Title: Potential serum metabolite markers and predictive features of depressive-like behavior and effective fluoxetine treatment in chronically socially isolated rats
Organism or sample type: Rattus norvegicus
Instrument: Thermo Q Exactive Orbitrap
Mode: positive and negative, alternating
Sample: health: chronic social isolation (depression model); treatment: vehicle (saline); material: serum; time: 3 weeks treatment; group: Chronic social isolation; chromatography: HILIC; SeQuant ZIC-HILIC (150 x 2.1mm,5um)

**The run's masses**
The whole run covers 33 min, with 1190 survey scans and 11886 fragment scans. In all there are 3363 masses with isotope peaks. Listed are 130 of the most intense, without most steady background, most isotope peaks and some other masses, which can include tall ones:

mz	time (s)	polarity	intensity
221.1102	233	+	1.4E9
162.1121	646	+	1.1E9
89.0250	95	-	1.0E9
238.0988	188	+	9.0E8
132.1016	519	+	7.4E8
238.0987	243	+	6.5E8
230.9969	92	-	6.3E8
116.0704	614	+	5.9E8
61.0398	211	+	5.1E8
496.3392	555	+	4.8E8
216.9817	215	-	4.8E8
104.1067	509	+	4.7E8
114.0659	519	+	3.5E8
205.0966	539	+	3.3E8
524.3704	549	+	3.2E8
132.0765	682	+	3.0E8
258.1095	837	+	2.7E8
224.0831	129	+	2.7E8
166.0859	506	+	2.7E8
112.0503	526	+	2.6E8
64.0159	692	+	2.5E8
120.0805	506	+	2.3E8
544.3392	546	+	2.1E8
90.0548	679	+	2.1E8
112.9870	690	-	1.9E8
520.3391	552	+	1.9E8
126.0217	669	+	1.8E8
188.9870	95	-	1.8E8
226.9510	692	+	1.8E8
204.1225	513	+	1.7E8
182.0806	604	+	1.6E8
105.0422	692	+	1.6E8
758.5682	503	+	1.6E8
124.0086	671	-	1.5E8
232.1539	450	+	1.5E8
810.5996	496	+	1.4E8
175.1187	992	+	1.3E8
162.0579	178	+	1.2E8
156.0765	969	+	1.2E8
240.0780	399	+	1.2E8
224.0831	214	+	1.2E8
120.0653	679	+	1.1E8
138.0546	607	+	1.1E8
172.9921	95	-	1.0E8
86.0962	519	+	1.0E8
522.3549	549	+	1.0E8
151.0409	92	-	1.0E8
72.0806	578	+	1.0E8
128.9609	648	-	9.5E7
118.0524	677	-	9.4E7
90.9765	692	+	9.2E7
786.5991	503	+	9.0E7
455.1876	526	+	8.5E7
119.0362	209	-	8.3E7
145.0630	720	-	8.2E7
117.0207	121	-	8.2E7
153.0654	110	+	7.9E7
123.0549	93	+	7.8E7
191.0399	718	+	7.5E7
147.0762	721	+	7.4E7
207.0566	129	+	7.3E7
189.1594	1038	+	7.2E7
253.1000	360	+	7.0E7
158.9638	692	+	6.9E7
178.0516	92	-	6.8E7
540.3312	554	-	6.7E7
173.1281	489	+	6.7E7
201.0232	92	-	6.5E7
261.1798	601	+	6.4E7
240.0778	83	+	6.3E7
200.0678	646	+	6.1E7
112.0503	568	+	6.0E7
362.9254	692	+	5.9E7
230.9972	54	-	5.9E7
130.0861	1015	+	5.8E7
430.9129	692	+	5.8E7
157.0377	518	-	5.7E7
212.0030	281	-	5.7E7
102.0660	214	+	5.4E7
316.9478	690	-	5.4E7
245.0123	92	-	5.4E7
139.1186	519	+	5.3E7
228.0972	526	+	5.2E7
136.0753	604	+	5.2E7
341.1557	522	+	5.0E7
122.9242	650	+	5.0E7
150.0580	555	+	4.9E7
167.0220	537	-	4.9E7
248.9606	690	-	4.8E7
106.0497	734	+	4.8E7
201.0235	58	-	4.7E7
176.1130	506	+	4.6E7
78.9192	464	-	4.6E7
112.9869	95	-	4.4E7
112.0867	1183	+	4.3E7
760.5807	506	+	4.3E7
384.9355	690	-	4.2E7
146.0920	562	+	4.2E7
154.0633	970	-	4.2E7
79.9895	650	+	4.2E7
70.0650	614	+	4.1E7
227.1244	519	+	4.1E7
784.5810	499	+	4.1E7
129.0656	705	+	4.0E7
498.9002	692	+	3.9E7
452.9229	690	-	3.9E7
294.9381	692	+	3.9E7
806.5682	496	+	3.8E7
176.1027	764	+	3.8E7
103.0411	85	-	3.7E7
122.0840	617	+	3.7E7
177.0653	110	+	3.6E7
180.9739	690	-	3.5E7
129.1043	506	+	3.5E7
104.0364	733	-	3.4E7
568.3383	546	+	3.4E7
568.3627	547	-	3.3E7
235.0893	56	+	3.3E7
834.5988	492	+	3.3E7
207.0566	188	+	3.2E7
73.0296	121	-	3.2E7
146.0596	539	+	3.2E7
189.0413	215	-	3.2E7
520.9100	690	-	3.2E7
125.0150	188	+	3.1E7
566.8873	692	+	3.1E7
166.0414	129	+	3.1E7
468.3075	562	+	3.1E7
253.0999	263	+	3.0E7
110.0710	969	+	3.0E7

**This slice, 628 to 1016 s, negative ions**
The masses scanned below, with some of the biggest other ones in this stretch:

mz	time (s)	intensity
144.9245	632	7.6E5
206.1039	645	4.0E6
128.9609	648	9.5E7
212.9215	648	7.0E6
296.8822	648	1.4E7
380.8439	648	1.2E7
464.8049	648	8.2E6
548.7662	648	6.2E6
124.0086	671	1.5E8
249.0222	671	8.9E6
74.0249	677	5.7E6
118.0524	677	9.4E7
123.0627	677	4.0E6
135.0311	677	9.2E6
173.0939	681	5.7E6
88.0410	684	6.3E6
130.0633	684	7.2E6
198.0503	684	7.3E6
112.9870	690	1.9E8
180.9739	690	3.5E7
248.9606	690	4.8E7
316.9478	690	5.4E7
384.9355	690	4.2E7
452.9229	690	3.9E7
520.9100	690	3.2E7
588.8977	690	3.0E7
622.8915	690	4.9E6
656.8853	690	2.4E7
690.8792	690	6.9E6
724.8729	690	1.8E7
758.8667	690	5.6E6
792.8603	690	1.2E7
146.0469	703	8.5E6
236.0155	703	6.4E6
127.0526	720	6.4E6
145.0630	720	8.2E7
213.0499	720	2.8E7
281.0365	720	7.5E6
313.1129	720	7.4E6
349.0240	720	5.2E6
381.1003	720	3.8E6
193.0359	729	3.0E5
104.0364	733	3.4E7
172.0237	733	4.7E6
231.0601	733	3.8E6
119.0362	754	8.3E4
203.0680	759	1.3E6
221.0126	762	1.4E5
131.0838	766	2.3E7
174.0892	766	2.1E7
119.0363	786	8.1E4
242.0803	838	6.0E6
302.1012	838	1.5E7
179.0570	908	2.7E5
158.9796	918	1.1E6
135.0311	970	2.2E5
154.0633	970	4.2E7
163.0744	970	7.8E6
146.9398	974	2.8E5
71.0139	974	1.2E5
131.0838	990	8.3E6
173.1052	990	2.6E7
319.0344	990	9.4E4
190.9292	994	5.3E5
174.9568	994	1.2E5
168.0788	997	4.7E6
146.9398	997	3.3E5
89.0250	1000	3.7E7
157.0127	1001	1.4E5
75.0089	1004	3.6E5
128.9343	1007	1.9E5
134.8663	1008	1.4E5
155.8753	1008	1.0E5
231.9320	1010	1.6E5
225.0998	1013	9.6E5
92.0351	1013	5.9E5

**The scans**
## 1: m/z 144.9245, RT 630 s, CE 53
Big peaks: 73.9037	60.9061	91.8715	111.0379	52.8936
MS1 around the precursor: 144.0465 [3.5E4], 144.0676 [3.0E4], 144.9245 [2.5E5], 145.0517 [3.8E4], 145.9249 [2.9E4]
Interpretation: Likely inorganic or metal-containing ion.

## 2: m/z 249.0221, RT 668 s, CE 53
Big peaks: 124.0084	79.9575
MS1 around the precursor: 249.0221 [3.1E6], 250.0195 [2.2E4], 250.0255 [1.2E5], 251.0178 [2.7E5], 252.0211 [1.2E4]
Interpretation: The ion is C4H13N2O6S2-. Class: Organic sulfonic acids and derivatives.
Fragment ions: 124.0084: C2H6NO3S-

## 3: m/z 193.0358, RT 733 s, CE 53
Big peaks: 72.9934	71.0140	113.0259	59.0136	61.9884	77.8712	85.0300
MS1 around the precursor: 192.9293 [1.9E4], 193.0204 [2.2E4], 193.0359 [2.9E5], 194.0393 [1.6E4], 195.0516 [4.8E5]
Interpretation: The ion is C6H9O7-. Class: Organooxygen compounds.
Fragment ions: 85.0300: C4H5O2-; 72.9934: C2HO3-; 71.0140: C3H3O2-; 59.0136: C2H3O2-

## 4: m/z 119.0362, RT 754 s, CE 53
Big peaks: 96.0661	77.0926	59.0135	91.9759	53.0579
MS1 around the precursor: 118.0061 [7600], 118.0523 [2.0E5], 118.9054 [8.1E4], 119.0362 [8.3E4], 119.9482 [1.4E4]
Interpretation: Ion formula probably C5H3N4-. Much of the strong signal is not assigned to this ion. The spectrum may be mixed.

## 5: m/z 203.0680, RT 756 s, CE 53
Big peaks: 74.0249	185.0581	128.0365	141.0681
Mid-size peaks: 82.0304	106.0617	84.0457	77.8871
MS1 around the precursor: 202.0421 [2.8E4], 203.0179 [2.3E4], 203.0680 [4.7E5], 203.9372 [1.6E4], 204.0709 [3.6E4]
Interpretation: The ion is C7H11N2O5-. Class: Carboxylic acids and derivatives.
Fragment ions: 185.0581: C7H9N2O4- loss of H2O; 141.0681: C6H9N2O2- loss of CH2O3; 128.0365: C5H6NO3- loss of C2H5NO2; 84.0457: C4H6NO-; 82.0304: C4H4NO-; 74.0249: C2H4NO2-

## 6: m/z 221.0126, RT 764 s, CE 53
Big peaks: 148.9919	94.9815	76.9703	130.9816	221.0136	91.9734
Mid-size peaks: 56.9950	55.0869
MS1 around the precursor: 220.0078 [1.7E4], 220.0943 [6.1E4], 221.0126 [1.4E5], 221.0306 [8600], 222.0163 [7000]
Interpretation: Likely inorganic or metal-containing ion.

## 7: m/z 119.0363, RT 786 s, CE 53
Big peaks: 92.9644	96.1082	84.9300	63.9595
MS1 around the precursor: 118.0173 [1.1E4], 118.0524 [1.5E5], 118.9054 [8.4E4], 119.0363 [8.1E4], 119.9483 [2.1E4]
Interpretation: Ion formula probably C5H3N4-. Much of the strong signal is not assigned to this ion. The spectrum may be mixed.

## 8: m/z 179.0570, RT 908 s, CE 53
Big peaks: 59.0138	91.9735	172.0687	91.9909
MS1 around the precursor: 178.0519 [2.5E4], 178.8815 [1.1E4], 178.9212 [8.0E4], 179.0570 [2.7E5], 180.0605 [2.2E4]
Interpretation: The ion is C7H7N4O2-.
Fragment ions: 59.0138: C2H3O2-

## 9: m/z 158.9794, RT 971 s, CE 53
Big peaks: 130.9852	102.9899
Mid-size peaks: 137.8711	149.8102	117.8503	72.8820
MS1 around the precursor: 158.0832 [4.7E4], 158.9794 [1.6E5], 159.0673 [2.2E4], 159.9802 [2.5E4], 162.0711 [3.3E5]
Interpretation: Likely inorganic or metal-containing ion.

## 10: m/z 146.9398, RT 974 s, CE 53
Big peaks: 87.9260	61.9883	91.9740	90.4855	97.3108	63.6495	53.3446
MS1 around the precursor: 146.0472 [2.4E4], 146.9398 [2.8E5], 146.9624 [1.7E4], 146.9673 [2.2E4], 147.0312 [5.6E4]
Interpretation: Likely inorganic or metal-containing ion. A better scan would help confirm this.

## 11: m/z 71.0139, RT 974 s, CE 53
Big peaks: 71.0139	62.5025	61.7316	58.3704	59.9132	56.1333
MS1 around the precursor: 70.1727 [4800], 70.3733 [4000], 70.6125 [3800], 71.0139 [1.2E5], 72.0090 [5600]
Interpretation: Ion formula probably C3H3O2-. Another ion of the same compound would help confirm this. Much of the strong signal is not assigned to this ion.

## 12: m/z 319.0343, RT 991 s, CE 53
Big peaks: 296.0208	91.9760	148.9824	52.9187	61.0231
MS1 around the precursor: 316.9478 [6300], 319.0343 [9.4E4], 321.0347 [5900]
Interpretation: Likely inorganic or metal-containing ion.

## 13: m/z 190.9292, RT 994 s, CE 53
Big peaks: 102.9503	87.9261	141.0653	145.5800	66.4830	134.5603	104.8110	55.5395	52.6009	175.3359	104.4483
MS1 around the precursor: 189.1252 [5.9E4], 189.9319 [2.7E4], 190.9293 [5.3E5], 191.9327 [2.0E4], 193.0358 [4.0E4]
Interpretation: Likely inorganic or metal-containing ion. A better scan would help confirm this.

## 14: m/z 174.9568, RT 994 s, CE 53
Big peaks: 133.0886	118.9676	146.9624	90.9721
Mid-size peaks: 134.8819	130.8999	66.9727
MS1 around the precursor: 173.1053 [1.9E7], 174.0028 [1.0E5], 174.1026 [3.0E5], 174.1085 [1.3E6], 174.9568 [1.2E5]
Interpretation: Likely inorganic or metal-containing ion. A better scan would help confirm this.

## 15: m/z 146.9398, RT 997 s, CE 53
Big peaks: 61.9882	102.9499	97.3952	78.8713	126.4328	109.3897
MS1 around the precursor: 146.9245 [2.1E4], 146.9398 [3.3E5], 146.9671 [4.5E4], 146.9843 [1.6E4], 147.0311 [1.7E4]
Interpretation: Likely inorganic or metal-containing ion. A better scan would help confirm this.

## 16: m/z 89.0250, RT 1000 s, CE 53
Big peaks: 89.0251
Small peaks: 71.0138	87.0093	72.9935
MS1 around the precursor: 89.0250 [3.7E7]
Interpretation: C3H5O3-; most likely C3H6O3 as [M-H]-. No structure assigned.
Fragment ions: 89.0251: C3H5O3- precursor; 72.9935: C2HO3- loss of CH4; 71.0138: C3H3O2- loss of H2O
Candidates for C3H6O3 [M-H]-, with the chance of each: Lactic acid, CC(O)C(=O)O 17%; 1,1-dihydroxypropan-2-one, CC(=O)C(O)O 8%; Dihydroxyacetone, O=C(CO)CO 6%; prop-2-ene-1,1,2-triol, C=C(O)C(O)O 5%; 3,3-dihydroxypropanal, O=CCC(O)O 4%; something else 60%

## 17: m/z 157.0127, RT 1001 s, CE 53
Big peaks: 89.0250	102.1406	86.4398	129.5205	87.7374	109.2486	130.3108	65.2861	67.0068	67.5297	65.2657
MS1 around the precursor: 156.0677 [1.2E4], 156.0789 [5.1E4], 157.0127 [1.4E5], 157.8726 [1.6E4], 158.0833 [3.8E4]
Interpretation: Ion formula probably C5H2N4NaO-. Another ion of the same compound would help confirm this. Much of the strong signal is not assigned to this ion.

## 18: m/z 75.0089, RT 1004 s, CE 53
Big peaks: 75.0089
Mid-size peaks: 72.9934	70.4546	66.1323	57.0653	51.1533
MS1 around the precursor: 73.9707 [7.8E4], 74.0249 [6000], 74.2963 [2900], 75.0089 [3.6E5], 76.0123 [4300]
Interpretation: C2H3O3-; most likely C2H4O3 as [M-H]-. No structure assigned.

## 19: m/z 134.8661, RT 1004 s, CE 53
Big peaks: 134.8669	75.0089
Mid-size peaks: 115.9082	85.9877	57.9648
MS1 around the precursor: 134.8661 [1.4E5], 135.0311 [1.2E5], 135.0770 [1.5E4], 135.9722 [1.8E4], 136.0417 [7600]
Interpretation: Likely inorganic or metal-containing ion. The spectrum may be mixed.

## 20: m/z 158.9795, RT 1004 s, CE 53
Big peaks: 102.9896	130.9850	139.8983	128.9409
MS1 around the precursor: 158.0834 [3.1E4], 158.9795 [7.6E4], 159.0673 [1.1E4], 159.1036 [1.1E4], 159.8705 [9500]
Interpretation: Likely inorganic or metal-containing ion.

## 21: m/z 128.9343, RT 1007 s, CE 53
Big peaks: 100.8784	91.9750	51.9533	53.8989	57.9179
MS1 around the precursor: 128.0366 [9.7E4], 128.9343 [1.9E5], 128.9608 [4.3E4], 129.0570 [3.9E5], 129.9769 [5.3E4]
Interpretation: Likely inorganic or metal-containing ion. The spectrum may be mixed.

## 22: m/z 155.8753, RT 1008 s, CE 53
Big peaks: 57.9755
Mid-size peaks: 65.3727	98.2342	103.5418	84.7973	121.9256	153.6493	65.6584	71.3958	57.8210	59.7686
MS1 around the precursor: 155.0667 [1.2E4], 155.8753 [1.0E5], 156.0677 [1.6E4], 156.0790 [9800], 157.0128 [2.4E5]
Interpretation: Likely inorganic or metal-containing ion.

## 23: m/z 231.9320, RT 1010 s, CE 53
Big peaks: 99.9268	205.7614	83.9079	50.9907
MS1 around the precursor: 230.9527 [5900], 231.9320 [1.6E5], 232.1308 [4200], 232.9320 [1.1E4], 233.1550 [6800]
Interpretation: Likely inorganic or metal-containing ion.

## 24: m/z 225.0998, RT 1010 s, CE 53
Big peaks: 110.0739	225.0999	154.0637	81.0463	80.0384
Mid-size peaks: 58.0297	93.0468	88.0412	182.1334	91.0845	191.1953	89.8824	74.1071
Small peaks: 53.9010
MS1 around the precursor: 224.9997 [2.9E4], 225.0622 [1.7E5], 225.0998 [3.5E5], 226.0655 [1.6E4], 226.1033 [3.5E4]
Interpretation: C9H13N4O3-; most likely C9H14N4O3 as [M-H]-. No structure assigned. Class: Carboxylic acids and derivatives.
Fragment ions: 225.0999: C9H13N4O3- precursor; 93.0468: C5H5N2-; 88.0412: C3H6NO2-; 81.0463: C4H5N2-; 80.0384: C4H4N2-•; 58.0297: C2H4NO-
Candidates for C9H14N4O3 [M-H]-, with the chance of each: Alanylhistidine, CC(N)C(=O)NC(Cc1cnc[nH]1)C(=O)O 42%; Carnosine, NCCC(=O)NC(Cc1cnc[nH]1)C(=O)O 34%; something else 24%

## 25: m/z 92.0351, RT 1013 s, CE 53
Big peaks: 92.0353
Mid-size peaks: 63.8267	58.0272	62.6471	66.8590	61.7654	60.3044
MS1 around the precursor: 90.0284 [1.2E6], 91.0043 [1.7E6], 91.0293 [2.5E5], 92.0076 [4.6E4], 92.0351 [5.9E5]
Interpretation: Ion formula probably C2H6NO3-. A better scan would help confirm this.

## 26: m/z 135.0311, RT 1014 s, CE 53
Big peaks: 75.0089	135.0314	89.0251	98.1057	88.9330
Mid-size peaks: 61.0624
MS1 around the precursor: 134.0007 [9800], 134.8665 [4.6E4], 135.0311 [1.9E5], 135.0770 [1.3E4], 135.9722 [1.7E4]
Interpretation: Ion formula probably C5H3N4O-. Much of the strong signal is not assigned to this ion.

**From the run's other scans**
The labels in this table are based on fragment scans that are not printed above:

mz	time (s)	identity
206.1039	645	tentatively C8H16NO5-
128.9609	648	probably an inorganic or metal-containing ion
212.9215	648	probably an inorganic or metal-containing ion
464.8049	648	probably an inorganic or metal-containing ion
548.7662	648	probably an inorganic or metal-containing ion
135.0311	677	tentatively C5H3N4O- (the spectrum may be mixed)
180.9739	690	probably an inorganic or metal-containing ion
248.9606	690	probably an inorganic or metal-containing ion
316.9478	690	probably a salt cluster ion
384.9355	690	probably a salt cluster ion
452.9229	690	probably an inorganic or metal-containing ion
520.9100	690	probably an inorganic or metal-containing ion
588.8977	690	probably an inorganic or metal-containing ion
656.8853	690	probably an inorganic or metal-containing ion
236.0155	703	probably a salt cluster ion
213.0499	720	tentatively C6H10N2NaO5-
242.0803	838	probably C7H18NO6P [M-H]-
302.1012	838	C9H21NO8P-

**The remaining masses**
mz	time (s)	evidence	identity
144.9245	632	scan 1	probably an inorganic or metal-containing ion
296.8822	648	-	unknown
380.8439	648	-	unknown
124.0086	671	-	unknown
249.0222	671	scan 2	C4H13N2O6S2-
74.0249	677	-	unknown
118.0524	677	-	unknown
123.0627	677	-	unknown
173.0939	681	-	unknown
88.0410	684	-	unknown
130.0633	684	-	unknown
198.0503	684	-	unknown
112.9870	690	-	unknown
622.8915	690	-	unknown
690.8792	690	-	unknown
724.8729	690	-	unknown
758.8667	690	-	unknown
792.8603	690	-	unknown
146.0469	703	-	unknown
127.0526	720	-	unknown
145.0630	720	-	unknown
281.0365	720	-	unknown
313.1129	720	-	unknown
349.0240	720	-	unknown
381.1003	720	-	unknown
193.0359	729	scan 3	C6H9O7-
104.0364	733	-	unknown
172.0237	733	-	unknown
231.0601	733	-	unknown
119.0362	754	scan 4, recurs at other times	tentatively C5H3N4- (the spectrum may be mixed) (perhaps background, or a peak's tail)
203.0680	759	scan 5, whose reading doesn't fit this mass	unknown
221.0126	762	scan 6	probably an inorganic or metal-containing ion
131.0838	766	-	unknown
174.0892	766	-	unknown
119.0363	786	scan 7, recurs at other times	tentatively C5H3N4- (the spectrum may be mixed) (perhaps background, or a peak's tail)
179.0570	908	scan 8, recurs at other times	C7H7N4O2- (perhaps background, or a peak's tail)
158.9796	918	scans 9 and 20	probably an inorganic or metal-containing ion
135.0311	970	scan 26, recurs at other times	tentatively C5H3N4O- (the spectrum may be mixed) (perhaps background, or a peak's tail)
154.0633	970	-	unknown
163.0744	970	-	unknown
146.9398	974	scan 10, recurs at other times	probably an inorganic or metal-containing ion (perhaps background, or a peak's tail)
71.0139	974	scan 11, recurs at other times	tentatively C3H3O2- (the spectrum may be mixed) (perhaps background, or a peak's tail)
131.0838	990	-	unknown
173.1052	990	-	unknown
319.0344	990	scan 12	probably an inorganic or metal-containing ion
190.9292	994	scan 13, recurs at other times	probably an inorganic or metal-containing ion (perhaps background, or a peak's tail)
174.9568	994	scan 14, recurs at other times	probably an inorganic or metal-containing ion (perhaps background, or a peak's tail)
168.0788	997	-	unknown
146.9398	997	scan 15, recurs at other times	probably an inorganic or metal-containing ion (perhaps background, or a peak's tail)
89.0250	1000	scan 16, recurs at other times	probably C3H6O3 [M-H]- (perhaps background, or a peak's tail)
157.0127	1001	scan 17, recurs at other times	tentatively C5H2N4NaO- (the spectrum may be mixed) (perhaps background, or a peak's tail)
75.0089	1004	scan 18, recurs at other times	probably C2H4O3 [M-H]- (perhaps background, or a peak's tail)
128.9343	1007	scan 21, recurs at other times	probably an inorganic or metal-containing ion (perhaps background, or a peak's tail)
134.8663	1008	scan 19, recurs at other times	probably an inorganic or metal-containing ion (perhaps background, or a peak's tail)
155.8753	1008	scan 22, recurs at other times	probably an inorganic or metal-containing ion (perhaps background, or a peak's tail)
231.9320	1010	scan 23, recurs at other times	probably an inorganic or metal-containing ion (perhaps background, or a peak's tail)
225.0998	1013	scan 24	probably C9H14N4O3 [M-H]-
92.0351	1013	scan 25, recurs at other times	tentatively C2H6NO3- (perhaps background, or a peak's tail)